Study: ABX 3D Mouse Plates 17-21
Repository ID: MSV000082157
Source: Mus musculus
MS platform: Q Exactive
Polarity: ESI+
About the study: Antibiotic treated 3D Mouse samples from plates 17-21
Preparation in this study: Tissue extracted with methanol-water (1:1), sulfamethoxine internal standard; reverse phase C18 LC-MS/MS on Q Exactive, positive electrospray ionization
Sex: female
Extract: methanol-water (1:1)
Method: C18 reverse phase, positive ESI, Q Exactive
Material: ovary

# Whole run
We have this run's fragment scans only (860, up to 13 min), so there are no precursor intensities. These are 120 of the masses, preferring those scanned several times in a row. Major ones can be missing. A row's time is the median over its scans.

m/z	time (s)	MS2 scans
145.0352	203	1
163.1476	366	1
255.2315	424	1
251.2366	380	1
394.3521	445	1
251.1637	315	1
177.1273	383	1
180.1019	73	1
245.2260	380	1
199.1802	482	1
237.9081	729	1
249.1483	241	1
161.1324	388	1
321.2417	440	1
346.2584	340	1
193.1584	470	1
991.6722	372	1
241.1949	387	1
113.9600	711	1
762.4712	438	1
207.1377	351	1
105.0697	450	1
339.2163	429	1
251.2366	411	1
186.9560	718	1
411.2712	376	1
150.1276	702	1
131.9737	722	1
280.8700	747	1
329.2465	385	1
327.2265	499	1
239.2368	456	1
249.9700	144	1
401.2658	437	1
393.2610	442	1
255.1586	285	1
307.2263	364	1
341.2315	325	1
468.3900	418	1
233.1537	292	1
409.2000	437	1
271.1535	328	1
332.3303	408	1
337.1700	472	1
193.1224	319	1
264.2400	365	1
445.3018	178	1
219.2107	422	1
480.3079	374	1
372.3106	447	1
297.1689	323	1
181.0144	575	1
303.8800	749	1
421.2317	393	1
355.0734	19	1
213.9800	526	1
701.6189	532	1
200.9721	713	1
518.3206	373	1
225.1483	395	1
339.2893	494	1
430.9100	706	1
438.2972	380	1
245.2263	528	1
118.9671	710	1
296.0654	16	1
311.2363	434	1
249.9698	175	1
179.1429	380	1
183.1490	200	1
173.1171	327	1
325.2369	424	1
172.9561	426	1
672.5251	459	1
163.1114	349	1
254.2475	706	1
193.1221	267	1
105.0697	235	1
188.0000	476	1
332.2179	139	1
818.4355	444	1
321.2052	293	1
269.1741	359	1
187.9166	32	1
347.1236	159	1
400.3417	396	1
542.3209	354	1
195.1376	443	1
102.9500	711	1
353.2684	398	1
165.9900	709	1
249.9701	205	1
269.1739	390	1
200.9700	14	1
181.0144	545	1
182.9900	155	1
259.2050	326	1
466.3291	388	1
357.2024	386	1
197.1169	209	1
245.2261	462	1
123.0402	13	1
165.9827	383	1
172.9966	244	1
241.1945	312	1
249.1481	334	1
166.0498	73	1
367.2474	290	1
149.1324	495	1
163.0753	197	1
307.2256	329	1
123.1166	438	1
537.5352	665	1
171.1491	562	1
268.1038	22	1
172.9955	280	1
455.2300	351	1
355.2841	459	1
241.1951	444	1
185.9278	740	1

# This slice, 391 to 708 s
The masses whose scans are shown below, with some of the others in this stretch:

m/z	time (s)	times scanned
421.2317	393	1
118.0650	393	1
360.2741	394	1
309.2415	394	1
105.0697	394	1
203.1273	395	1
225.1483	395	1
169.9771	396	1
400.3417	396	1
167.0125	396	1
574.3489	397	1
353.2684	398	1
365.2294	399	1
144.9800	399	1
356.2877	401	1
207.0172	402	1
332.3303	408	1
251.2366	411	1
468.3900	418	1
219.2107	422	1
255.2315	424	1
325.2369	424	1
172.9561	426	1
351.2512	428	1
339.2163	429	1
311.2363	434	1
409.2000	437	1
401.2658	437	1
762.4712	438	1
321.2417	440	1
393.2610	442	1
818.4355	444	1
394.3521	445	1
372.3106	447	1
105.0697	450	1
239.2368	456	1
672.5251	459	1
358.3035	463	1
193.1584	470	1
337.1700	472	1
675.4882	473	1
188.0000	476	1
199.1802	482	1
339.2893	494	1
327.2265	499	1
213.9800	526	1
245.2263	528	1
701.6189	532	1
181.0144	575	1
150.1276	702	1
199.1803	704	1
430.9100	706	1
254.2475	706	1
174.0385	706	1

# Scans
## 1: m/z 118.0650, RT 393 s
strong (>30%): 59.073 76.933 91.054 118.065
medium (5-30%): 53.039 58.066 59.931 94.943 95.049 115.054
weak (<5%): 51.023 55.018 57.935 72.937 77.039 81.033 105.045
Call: Composition C8H8N+; not identified further.

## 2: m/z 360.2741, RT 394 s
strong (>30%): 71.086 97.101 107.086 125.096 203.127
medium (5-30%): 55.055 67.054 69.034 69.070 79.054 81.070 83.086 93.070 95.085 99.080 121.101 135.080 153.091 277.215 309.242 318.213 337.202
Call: C19H38NO5+; most likely C19H34O5 as [M+NH4]+. No structure assigned. (p = 0.88).
Fragment ions: 55.055 C4H7+; 67.054 C5H7+; 69.034 C4H5O+; 69.070 C5H9+; 71.086 C5H11+; 79.054 C6H7+; 81.070 C6H9+; 83.086 C6H11+; 93.070 C7H9+; 95.085 C7H11+; 97.101 C7H13+; 99.080 C6H11O+; 107.086 C8H11+; 121.101 C9H13+; 125.096 C8H13O+; 135.080 C9H11O+; 153.091 C9H13O2+; 203.127 C10H19O4+; 277.215 C18H29O2+
Chance of each structure for C19H34O5 [M+NH4]+: 10-nonanoyloxy-10-oxodecanoic acid, CCCCCCCCC(=O)OC(=O)CCCCCCCCC(=O)O 0.08; 9-decanoyloxy-9-oxononanoic acid, CCCCCCCCCC(=O)OC(=O)CCCCCCCC(=O)O 0.04; none of these 0.88

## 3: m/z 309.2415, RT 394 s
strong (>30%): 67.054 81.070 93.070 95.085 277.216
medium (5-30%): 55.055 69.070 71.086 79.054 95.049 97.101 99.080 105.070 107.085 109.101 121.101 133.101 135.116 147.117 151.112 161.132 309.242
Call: Tentatively the lipid FA 18:3;O methyl ester (C19H32O3, [M+H]+). (p = 0.63).
Fragment ions: 55.055 C4H7+; 67.054 C5H7+; 69.070 C5H9+; 71.086 C5H11+; 79.054 C6H7+; 81.070 C6H9+; 93.070 C7H9+; 95.049 C6H7O+; 95.085 C7H11+; 97.101 C7H13+; 99.080 C6H11O+; 105.070 C8H9+; 107.085 C8H11+; 109.101 C8H13+; 121.101 C9H13+; 133.101 C10H13+; 135.116 C10H15+; 147.117 C11H15+; 151.112 C10H15O+; 161.132 C12H17+; 277.216 C18H29O2+ (CH4O lost); 309.242 C19H33O3+ precursor

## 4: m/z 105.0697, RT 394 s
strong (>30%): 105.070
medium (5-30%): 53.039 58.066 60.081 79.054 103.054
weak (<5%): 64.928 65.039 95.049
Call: Composition C8H9+; not identified further. Possibly formed in the source.

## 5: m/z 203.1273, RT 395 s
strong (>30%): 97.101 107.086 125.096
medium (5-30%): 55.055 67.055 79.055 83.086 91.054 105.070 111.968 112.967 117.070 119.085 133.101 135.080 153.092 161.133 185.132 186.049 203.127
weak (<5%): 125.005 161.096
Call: Tentatively COC(=O)CCCCCCCC(=O)O (C10H18O4, [M+H]+). (p = 0.62).
Fragment ions: 55.055 C4H7+; 67.055 C5H7+; 79.055 C6H7+; 83.086 C6H11+; 91.054 C7H7+; 97.101 C7H13+; 105.070 C8H9+; 107.086 C8H11+; 117.070 C9H9+; 119.085 C9H11+; 125.096 C8H13O+ (C2H6O3 lost); 135.080 C9H11O+; 153.092 C9H13O2+; 203.127 C10H19O4+ precursor
Chance of each structure for C10H18O4 [M+H]+: COC(=O)CCCCCCCC(=O)O 0.62; Sebacic acid, O=C(O)CCCCCCCCC(=O)O 0.09; none of these 0.29

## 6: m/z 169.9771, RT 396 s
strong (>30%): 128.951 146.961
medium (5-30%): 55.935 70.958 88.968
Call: Reads as inorganic or metal-containing ion. (p = 0.80)

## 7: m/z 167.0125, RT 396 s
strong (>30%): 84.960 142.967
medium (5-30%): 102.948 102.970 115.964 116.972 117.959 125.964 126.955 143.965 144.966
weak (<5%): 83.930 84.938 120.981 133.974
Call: Reads as inorganic or metal-containing ion. (p = 0.80)

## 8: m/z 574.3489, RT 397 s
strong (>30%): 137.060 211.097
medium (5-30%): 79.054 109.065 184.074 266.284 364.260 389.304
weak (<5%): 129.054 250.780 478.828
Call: Ranked ion formulas (unconfirmed): C29H53NO8P+ 0.72. Top candidate: [M+H]+ of C29H52NO8P. Assuming C29H53NO8P+: assigned product ions: 389.304 C25H41O3+, 364.260 C18H39NO4P+, 266.284 C18H36N+, 211.097 C11H15O4+, 184.074 C5H15NO4P+, 137.060 C8H9O2+, 129.054 C6H9O3+, 109.065 C7H9O+, 79.054 C6H7+.

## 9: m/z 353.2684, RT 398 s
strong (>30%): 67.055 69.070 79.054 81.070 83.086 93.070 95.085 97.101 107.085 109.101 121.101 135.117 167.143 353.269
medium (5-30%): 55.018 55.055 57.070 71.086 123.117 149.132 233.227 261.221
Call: Tentatively the lipid MG 18:3 (C21H36O4, [M+H]+). (p = 0.55).
Fragment ions: 55.018 C3H3O+; 55.055 C4H7+; 57.070 C4H9+; 67.055 C5H7+; 69.070 C5H9+; 71.086 C5H11+; 79.054 C6H7+; 81.070 C6H9+; 83.086 C6H11+; 93.070 C7H9+; 95.085 C7H11+; 97.101 C7H13+; 107.085 C8H11+; 109.101 C8H13+; 121.101 C9H13+; 123.117 C9H15+; 135.117 C10H15+; 149.132 C11H17+; 167.143 C11H19O+; 233.227 C17H29+; 261.221 C18H29O+ (C3H8O3 lost); 353.269 C21H37O4+ precursor

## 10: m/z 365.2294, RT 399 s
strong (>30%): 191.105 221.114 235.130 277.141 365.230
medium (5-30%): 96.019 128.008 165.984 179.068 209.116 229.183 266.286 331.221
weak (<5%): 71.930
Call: Tentatively the lipid FA 18:2;O3 methyl ester (C19H34O5, [M+Na]+). (p = 0.62).
Fragment ions: 179.068 C8H12NaO3+; 191.105 C10H16NaO2+; 209.116 C10H18NaO3+; 221.114 C11H18NaO3+; 235.130 C12H20NaO3+; 277.141 C14H22NaO4+ (C5H12O lost); 365.230 C19H34NaO5+ precursor

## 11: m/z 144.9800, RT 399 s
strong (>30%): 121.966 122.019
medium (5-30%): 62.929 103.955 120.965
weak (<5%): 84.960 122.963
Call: Reads as inorganic or metal-containing ion. (p = 0.80)

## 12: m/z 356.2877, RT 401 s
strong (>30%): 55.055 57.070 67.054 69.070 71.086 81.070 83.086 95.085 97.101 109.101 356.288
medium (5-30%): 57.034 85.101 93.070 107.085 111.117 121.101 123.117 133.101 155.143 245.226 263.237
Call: Tentatively the lipid MG 18:2 (C21H38O4, [M+H]+). The selected precursor is its M+1 isotope peak. (p = 0.63)

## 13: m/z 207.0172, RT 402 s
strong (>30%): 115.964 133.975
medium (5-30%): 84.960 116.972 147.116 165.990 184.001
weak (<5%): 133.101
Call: Reads as inorganic or metal-containing ion. (p = 0.80)

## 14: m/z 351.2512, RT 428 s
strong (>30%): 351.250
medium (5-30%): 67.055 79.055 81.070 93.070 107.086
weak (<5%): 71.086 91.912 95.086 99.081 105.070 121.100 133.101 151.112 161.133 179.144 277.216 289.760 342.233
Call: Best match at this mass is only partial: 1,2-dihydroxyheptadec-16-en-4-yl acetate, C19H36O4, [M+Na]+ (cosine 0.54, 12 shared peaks). Ranked ion formulas (unconfirmed): C21H35O4+ 0.28. By mass alone: 151.112 C10H15O+, 133.101 C10H13+, 107.086 C8H11+, 105.070 C8H9+, 99.081 C6H11O+, 95.086 C7H11+, 93.070 C7H9+, 81.070 C6H9+, 79.055 C6H7+, 71.086 C5H11+, 67.055 C5H7+.

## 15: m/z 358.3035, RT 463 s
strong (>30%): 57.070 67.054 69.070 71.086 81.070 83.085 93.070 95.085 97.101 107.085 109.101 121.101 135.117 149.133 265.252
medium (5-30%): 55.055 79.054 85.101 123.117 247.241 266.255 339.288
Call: Tentatively the lipid MG 18:1 (C21H40O4, [M+H]+). The selected precursor is its M+1 isotope peak. (p = 0.68)

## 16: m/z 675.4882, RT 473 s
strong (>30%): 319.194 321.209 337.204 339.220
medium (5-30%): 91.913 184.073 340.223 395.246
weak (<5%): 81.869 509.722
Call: Ranked ion formulas (unconfirmed): C37H71O8S+ 0.09.

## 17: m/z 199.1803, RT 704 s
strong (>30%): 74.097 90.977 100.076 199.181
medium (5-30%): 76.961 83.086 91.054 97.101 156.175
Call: Best ion formula, uncertain: C11H23N2O+. (p = 0.61).
Fragment ions: 74.097 C4H12N+; 83.086 C6H11+; 91.054 C7H7+; 97.101 C7H13+; 100.076 C5H10NO+ (C6H13N lost); 156.175 C10H22N+ (HNCO lost); 199.181 C11H23N2O+ precursor
Chance of each structure for C11H22N2O [M+H]+: 3-cyclohexyl-1,1-diethylurea, CCN(CC)C(=O)NC1CCCCC1 0.49; none of these 0.51

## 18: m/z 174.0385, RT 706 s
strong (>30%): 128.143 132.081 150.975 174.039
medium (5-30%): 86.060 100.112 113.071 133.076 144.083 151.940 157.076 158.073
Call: By mass alone: 86.060 C4H8NO+.

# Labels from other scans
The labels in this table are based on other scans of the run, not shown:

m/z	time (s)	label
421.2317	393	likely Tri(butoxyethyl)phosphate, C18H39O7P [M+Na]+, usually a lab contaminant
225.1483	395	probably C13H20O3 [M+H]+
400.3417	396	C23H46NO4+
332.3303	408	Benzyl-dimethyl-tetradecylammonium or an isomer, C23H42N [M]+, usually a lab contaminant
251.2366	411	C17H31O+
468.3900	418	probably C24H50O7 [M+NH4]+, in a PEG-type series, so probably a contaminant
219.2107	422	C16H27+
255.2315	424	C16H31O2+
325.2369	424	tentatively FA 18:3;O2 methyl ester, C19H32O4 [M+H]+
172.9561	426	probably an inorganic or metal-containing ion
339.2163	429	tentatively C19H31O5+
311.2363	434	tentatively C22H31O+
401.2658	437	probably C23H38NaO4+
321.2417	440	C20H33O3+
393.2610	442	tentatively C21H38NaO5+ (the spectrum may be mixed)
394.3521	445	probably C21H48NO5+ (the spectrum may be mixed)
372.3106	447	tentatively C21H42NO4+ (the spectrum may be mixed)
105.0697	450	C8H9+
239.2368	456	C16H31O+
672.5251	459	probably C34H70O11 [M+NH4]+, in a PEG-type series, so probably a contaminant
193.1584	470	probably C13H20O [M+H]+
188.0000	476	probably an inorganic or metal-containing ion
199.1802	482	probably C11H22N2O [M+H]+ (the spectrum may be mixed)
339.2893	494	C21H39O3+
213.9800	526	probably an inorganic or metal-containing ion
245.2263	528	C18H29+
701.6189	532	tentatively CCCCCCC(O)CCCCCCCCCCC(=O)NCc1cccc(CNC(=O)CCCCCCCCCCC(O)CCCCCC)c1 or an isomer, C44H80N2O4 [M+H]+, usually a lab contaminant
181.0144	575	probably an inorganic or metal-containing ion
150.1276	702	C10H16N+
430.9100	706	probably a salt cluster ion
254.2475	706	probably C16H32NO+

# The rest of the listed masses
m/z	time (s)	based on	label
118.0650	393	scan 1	probably C8H8N+
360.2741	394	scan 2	probably C19H34O5 [M+NH4]+
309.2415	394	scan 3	tentatively FA 18:3;O methyl ester, C19H32O3 [M+H]+
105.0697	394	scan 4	probably C8H9+
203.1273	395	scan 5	tentatively COC(=O)CCCCCCCC(=O)O, C10H18O4 [M+H]+
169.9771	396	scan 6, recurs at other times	probably an inorganic or metal-containing ion (perhaps background, or a peak's tail)
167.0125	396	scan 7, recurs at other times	probably an inorganic or metal-containing ion (perhaps background, or a peak's tail)
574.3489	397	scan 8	unknown
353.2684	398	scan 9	tentatively MG 18:3, C21H36O4 [M+H]+
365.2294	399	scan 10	tentatively FA 18:2;O3 methyl ester, C19H34O5 [M+Na]+
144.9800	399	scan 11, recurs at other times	probably an inorganic or metal-containing ion (perhaps background, or a peak's tail)
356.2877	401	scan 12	perhaps an isotope peak of C21H39O4+
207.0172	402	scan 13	probably an inorganic or metal-containing ion
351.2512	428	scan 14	unknown
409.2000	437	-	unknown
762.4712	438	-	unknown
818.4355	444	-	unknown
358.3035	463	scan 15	perhaps an isotope peak of C21H41O4+
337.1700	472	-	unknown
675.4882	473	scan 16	unknown
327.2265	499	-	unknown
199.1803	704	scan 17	tentatively C11H23N2O+
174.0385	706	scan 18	unknown